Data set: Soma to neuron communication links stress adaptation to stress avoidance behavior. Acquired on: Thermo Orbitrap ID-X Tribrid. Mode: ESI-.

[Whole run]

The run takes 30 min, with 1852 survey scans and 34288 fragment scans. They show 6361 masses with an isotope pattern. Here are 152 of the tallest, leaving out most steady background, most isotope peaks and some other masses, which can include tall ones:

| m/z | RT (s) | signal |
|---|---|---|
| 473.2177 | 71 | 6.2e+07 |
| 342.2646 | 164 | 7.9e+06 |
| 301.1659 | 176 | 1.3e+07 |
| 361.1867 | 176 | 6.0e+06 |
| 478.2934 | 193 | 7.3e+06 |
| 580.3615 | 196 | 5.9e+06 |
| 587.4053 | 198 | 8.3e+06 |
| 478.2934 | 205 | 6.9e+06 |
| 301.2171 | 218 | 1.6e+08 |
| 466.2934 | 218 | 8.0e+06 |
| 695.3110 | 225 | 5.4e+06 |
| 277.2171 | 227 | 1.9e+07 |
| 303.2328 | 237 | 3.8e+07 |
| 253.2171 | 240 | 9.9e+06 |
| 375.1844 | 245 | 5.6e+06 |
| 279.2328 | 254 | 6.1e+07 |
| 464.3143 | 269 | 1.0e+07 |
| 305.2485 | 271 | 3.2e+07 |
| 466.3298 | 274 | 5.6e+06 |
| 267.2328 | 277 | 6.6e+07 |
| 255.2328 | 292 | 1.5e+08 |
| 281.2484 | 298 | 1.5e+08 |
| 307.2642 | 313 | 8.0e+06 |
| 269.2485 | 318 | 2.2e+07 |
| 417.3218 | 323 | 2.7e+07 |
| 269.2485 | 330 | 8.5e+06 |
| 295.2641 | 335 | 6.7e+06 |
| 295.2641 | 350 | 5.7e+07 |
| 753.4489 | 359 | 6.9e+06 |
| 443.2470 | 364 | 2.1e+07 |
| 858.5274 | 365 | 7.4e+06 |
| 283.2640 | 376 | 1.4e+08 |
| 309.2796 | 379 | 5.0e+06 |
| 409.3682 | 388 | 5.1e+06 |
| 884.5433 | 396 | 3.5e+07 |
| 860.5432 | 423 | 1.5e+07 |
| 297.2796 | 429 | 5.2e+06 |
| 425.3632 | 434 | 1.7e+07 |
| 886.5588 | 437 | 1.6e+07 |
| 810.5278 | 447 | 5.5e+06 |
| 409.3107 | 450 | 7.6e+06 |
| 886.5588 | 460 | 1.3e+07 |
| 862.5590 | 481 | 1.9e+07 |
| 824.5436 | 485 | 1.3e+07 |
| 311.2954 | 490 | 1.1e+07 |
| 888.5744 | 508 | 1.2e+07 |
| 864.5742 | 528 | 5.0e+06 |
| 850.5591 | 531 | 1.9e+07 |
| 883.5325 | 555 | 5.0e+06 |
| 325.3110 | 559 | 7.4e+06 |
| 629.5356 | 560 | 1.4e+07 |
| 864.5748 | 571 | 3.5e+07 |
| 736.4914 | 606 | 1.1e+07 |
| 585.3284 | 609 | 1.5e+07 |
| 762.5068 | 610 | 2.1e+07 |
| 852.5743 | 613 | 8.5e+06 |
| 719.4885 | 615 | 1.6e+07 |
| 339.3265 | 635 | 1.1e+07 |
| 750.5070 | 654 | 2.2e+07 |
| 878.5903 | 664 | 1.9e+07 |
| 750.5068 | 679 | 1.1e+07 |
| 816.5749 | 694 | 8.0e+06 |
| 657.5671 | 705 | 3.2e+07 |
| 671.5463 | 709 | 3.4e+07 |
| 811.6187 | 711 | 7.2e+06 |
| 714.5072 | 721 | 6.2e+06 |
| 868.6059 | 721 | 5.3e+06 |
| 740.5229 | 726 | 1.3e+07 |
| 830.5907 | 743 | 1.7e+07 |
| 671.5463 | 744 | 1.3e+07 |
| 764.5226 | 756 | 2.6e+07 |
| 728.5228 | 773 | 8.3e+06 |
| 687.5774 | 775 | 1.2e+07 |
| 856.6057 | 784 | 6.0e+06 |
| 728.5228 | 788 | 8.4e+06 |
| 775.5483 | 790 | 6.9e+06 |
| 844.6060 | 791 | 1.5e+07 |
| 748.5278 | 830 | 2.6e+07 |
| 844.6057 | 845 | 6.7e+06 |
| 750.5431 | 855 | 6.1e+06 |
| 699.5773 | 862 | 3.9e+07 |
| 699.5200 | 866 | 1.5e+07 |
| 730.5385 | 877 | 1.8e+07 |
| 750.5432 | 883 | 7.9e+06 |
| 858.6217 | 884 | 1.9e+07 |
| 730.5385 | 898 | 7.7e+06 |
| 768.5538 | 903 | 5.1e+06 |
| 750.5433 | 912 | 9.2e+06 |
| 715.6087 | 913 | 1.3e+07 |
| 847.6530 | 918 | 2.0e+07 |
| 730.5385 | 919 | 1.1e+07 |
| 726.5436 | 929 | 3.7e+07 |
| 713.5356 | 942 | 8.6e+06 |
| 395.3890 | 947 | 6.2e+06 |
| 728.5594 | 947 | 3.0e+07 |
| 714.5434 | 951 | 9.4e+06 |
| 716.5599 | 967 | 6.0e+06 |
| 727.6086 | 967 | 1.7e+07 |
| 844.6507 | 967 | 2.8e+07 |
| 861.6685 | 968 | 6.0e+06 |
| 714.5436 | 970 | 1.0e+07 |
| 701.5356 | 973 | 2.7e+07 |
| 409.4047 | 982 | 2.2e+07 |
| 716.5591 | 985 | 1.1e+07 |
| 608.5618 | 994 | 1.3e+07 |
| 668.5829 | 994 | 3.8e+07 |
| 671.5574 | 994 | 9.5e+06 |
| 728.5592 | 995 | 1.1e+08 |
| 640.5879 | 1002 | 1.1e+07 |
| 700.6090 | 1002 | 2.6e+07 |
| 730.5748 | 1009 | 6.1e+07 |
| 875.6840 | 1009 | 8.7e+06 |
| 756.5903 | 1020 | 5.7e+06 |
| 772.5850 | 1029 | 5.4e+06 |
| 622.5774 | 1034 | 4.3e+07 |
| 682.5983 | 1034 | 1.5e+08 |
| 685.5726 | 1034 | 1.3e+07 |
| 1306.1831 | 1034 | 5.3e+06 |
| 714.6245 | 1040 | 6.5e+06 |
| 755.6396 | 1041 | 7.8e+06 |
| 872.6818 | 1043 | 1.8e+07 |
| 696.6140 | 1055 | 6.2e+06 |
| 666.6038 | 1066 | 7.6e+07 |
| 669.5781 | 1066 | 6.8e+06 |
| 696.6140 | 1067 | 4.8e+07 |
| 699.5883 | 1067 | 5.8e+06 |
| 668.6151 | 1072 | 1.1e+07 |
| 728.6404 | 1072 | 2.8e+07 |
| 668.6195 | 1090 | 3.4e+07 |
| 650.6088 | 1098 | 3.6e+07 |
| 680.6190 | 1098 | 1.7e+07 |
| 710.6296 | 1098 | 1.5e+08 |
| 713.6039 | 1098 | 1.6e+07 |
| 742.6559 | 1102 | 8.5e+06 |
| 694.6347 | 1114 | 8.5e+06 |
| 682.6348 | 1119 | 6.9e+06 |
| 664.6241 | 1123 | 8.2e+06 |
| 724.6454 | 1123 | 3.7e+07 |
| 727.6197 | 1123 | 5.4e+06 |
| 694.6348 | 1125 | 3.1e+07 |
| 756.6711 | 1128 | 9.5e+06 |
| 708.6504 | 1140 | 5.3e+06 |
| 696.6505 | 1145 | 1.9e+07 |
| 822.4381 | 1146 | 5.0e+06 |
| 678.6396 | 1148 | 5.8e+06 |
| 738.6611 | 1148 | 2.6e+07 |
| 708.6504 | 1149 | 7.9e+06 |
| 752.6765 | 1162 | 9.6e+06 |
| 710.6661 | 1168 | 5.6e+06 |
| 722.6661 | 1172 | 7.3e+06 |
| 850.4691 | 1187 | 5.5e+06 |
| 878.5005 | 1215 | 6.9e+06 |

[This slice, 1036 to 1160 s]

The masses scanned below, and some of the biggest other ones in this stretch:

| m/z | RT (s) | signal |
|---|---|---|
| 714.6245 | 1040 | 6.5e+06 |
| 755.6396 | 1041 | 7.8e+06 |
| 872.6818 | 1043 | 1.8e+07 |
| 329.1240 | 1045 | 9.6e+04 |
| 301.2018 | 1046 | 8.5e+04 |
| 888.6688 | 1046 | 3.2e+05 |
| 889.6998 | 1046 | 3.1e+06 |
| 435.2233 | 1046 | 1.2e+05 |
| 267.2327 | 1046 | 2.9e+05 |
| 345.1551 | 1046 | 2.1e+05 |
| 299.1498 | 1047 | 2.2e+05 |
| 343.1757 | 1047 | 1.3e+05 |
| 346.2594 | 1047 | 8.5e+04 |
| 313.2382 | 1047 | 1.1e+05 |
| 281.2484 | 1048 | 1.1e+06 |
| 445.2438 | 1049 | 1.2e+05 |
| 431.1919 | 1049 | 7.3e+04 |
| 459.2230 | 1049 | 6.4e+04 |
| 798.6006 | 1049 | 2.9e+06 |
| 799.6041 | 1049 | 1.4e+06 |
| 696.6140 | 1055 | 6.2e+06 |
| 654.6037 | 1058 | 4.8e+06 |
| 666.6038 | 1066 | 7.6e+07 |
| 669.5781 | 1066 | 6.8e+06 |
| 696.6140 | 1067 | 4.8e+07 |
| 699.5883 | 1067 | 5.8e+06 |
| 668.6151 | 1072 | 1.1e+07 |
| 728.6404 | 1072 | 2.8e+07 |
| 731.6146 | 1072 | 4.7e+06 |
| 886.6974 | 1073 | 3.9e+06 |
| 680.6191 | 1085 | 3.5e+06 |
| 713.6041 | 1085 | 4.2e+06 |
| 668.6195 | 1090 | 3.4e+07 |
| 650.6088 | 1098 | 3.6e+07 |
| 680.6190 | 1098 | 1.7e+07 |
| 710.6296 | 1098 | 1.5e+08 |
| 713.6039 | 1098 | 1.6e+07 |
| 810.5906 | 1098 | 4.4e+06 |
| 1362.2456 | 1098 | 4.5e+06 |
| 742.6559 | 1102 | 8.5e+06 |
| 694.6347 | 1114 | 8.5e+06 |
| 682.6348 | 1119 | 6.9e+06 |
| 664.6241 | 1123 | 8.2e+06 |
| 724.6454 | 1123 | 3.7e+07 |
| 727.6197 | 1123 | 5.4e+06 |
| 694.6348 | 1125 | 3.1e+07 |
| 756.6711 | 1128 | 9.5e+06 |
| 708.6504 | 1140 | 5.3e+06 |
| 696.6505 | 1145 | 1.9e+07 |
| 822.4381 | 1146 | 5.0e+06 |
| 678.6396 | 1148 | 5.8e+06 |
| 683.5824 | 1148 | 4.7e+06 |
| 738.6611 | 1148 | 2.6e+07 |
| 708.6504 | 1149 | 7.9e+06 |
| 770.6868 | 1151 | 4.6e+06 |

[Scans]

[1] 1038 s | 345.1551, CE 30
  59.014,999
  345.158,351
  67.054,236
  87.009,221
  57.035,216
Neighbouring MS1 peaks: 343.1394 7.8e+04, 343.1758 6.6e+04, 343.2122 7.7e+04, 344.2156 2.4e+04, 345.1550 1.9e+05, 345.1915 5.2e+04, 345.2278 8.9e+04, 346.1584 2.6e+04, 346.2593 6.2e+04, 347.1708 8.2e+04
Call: Ion formula probably C16H25O8-.
Peak assignments:
57.035 = C3H5O-
59.014 = C2H3O2-
87.009 = C3H3O3-
345.158 = C16H25O8- precursor

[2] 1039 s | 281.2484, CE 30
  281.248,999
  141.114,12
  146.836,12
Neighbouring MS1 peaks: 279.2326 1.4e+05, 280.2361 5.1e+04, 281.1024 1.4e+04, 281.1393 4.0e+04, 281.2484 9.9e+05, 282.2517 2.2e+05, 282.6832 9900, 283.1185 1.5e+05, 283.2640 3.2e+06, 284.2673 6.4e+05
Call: Ion formula probably C18H33O2-. A better scan would help confirm this.

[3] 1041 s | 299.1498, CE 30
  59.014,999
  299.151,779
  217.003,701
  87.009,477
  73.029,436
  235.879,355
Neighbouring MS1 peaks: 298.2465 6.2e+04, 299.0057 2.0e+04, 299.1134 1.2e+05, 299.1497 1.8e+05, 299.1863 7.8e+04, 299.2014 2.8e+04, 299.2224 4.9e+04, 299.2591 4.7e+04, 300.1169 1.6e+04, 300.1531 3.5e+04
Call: Ion formula probably C15H23O6-. The spectrum may be mixed.
Peak assignments:
59.014 = C2H3O2-
73.029 = C3H5O2-
87.009 = C3H3O3-
299.151 = C15H23O6- precursor

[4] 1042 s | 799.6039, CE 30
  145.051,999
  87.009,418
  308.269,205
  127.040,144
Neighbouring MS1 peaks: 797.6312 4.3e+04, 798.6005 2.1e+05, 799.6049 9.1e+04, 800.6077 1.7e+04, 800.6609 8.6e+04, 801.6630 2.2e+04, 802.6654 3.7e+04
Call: Ion formula probably C45H85NO8P-. The selected precursor is its M+1 isotope peak.

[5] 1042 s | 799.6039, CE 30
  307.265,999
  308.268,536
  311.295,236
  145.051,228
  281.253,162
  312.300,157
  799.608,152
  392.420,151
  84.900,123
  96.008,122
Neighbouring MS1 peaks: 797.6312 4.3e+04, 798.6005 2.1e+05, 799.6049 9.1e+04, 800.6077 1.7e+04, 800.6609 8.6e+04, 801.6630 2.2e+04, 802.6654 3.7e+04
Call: Ion formula probably C45H85NO8P-. The selected precursor is its M+1 isotope peak.

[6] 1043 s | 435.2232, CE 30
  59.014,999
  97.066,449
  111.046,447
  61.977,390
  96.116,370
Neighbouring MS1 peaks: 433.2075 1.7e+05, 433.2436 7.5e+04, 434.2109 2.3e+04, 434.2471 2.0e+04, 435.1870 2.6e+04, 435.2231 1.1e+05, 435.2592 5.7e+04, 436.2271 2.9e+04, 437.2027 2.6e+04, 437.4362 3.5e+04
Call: Ion formula probably C20H35O10-. A better scan would help confirm this.
Peak assignments:
59.014 = C2H3O2-
97.066 = C6H9O-
111.046 = C6H7O2-

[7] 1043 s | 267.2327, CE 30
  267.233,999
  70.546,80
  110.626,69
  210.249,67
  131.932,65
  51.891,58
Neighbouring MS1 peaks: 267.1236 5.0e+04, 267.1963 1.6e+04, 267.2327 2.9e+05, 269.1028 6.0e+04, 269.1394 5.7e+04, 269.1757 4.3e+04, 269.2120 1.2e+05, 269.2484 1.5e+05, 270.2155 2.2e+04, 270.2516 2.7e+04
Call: Ion formula probably C17H31O2-. Possibly formed in the source.

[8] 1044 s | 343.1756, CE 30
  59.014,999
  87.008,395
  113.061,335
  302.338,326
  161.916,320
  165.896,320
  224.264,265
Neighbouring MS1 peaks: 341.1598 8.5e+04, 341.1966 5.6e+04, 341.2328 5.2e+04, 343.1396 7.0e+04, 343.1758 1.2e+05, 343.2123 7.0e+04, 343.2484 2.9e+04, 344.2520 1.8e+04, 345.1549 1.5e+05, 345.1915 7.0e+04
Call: Ion formula probably C17H27O7-. The spectrum may be mixed.
Peak assignments:
59.014 = C2H3O2-
87.008 = C3H3O3-
113.061 = C6H9O2-

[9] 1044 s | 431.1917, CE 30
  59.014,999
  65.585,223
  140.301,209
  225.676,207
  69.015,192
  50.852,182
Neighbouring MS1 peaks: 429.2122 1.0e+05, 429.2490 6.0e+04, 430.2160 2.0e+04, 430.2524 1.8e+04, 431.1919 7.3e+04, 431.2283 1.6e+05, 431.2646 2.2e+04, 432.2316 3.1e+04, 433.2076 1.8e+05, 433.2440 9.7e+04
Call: The ion is C20H31O10-. A better scan would help confirm this. Some main peaks are unassigned, so the spectrum may be mixed. The spectrum may be mixed.

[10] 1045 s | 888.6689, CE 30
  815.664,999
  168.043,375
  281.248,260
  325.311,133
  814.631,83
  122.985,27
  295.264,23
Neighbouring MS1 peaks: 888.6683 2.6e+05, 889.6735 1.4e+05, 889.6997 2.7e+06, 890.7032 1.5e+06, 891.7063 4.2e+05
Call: Lipid: PC 18:1_21:0 (C47H92NO8P, [M+CH3COO]-).
Peak assignments:
168.043 = C4H11NO4P-
281.248 = C18H33O2-
325.311 = C21H41O2-
814.631 = C46H89NO8P- (loss of C3H6O2)

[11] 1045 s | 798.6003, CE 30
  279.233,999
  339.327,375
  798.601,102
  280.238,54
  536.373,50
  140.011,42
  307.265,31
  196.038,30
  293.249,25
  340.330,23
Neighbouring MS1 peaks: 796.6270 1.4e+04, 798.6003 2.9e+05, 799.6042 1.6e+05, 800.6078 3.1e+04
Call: Lipid: PE 18:2_22:0 (C45H86NO8P, [M-H]-).
Peak assignments:
140.011 = C2H7NO4P-
279.233 = C18H31O2-
339.327 = C22H43O2-
536.373 = C27H55NO7P-
798.601 = C45H85NO8P- precursor

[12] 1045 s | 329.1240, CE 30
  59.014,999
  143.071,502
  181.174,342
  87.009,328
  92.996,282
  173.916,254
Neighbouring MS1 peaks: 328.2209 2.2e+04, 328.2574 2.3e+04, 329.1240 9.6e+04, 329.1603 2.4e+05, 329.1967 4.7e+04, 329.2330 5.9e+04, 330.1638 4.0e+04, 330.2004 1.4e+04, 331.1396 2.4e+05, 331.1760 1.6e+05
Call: Ion formula probably C15H21O8-. A better scan would help confirm this. The spectrum may be mixed.
Peak assignments:
59.014 = C2H3O2-
87.009 = C3H3O3-
143.071 = C7H11O3- (loss of C8H10O5)

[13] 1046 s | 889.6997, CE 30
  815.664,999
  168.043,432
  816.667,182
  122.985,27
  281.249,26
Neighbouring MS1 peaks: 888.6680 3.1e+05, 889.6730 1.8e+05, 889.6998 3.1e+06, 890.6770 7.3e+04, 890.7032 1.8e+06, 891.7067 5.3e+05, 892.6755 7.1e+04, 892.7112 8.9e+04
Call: Lipid SM 42:1;O3 (C47H95N2O7P, [M+CH3COO]-); chains and positions are not fixed.
Peak assignments:
168.043 = C4H11NO4P-
815.664 = C46H92N2O7P- (loss of C3H6O2)

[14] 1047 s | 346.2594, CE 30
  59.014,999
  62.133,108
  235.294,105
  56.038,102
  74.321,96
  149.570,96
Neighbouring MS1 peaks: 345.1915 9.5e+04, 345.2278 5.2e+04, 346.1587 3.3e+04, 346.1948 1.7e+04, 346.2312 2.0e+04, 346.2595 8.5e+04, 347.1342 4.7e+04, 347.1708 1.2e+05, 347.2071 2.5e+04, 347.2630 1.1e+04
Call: The ion is C18H36NO5-.
Peak assignments:
59.014 = C2H3O2-

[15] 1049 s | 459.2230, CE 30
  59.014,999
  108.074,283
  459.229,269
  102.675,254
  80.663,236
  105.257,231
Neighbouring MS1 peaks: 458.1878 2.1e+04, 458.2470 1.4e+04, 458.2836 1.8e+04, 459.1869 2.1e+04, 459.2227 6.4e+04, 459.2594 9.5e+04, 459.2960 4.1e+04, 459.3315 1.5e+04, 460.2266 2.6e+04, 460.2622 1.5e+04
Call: Ion formula probably C22H35O10-. This ion alone may not settle the call. The spectrum may be mixed.

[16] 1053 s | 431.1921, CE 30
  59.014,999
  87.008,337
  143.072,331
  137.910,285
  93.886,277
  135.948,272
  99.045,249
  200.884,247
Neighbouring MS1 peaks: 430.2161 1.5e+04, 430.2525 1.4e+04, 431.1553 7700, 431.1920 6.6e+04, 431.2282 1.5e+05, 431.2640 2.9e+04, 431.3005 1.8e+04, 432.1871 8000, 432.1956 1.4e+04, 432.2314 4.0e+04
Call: Ion formula probably C20H31O10-. The spectrum may be mixed.
Peak assignments:
59.014 = C2H3O2-
87.008 = C3H3O3-
99.045 = C5H7O2-
143.072 = C7H11O3-

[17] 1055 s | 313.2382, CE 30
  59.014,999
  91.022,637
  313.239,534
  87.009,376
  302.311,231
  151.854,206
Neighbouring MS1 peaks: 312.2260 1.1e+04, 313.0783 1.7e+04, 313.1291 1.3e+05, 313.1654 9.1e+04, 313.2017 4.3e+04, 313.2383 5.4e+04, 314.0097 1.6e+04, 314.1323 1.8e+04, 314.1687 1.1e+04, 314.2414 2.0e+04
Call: Ion formula probably C18H33O4-. The spectrum may be mixed.
Peak assignments:
59.014 = C2H3O2-
87.009 = C3H3O3-
313.239 = C18H33O4- precursor

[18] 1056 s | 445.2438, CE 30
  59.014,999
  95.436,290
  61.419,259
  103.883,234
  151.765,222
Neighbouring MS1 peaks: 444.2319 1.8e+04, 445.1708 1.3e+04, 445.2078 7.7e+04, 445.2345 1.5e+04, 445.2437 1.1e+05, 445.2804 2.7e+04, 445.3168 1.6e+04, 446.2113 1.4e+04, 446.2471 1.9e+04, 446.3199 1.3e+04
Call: Ion formula probably C22H37O9-. A better scan would help confirm this. Some main peaks are unassigned, so the spectrum may be mixed. The spectrum may be mixed.

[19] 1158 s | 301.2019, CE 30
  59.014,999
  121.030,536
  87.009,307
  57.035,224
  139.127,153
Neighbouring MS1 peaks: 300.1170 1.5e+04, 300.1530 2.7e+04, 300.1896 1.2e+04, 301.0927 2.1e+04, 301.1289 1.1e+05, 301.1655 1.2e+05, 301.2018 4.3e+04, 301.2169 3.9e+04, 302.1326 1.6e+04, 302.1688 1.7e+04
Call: Ion formula probably C16H29O5-. The spectrum may be mixed.
Peak assignments:
57.035 = C3H5O-
59.014 = C2H3O2-
87.009 = C3H3O3-
121.030 = C7H5O2-

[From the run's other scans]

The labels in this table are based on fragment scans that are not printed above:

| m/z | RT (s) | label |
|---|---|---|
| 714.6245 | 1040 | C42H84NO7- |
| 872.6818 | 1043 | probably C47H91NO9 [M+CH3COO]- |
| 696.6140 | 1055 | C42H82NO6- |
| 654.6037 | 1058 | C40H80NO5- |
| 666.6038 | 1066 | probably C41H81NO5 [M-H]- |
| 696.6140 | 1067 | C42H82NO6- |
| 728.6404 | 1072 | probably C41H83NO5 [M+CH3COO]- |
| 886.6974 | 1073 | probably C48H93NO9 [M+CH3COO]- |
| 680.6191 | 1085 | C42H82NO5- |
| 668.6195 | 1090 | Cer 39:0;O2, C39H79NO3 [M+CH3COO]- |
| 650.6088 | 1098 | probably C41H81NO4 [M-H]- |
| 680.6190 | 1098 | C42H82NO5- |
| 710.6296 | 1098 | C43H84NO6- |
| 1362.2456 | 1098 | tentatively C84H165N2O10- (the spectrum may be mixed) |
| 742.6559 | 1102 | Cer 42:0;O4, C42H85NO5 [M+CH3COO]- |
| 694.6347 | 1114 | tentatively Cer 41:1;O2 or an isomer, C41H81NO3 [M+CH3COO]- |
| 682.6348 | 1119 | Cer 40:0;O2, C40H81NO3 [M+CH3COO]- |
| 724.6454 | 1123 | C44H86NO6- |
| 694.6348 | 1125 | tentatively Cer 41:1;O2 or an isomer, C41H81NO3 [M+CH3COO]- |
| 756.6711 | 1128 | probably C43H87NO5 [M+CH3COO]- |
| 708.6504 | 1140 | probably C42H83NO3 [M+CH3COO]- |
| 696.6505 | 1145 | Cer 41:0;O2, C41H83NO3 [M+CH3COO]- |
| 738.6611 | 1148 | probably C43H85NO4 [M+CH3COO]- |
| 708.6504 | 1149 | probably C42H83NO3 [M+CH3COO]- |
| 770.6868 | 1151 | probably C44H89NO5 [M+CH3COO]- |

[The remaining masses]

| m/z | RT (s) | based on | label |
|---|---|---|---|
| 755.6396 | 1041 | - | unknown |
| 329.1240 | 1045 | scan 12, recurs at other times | tentatively C15H21O8- (the spectrum may be mixed) (perhaps background, or a peak's tail) |
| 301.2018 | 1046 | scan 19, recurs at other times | tentatively C16H29O5- (the spectrum may be mixed) (perhaps background, or a peak's tail) |
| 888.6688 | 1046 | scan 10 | PC 18:1_21:0, C47H92NO8P [M+CH3COO]- |
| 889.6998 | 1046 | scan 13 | SM 42:1;O3, C47H95N2O7P [M+CH3COO]- |
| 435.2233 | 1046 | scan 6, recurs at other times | tentatively C20H35O10- (perhaps background, or a peak's tail) |
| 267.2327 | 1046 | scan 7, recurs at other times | tentatively C17H31O2- (perhaps background, or a peak's tail) |
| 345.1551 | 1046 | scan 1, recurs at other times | tentatively C16H25O8- (perhaps background, or a peak's tail) |
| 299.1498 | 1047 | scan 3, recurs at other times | tentatively C15H23O6- (the spectrum may be mixed) (perhaps background, or a peak's tail) |
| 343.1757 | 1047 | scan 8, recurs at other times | tentatively C17H27O7- (the spectrum may be mixed) (perhaps background, or a peak's tail) |
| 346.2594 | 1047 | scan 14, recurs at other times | C18H36NO5- (perhaps background, or a peak's tail) |
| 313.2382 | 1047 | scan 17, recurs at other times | tentatively C18H33O4- (the spectrum may be mixed) (perhaps background, or a peak's tail) |
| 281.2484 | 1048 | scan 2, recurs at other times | tentatively C18H33O2- (perhaps background, or a peak's tail) |
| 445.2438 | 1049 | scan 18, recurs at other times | tentatively C22H37O9- (the spectrum may be mixed) (perhaps background, or a peak's tail) |
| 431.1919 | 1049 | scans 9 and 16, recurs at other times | probably C20H31O10- (the spectrum may be mixed) (perhaps background, or a peak's tail) |
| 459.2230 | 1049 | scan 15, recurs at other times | tentatively C22H35O10- (the spectrum may be mixed) (perhaps background, or a peak's tail) |
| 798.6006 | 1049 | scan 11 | PE 18:2_22:0, C45H86NO8P [M-H]- |
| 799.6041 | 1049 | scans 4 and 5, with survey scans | probably an isotope peak of 798.6006 |
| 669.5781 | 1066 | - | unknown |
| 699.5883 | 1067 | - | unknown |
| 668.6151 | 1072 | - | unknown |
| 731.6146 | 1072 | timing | probably [M+NO3]- of the molecule that gives 728.6404 (C41H83NO5) |
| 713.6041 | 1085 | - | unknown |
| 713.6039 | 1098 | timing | probably [M+NO3]- of the molecule that gives 650.6088 (C41H81NO4) |
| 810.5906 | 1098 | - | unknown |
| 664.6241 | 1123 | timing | probably [M-H]- of the molecule that gives 724.6454 (C42H83NO4) |
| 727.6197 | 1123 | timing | probably [M+NO3]- of the molecule that gives 724.6454 (C42H83NO4) |
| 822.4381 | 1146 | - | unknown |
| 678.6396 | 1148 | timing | probably [M-H]- of the molecule that gives 738.6611 (C43H85NO4) |
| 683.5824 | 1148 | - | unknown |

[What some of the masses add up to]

- At 1072 s, 2 masses probably come from one molecule, C41H83NO5: 728.6404 [M+CH3COO]- and 731.6146 [M+NO3]-.
- At 1098 s, 2 masses probably come from one molecule, C41H81NO4: 650.6088 [M-H]- and 713.6039 [M+NO3]-.
- At 1123 s, 3 masses probably come from one molecule, C42H83NO4: 724.6454 [M+CH3COO]-, 664.6241 [M-H]- and 727.6197 [M+NO3]-.
- At 1148 s, 2 masses probably come from one molecule, C43H85NO4: 738.6611 [M+CH3COO]- and 678.6396 [M-H]-.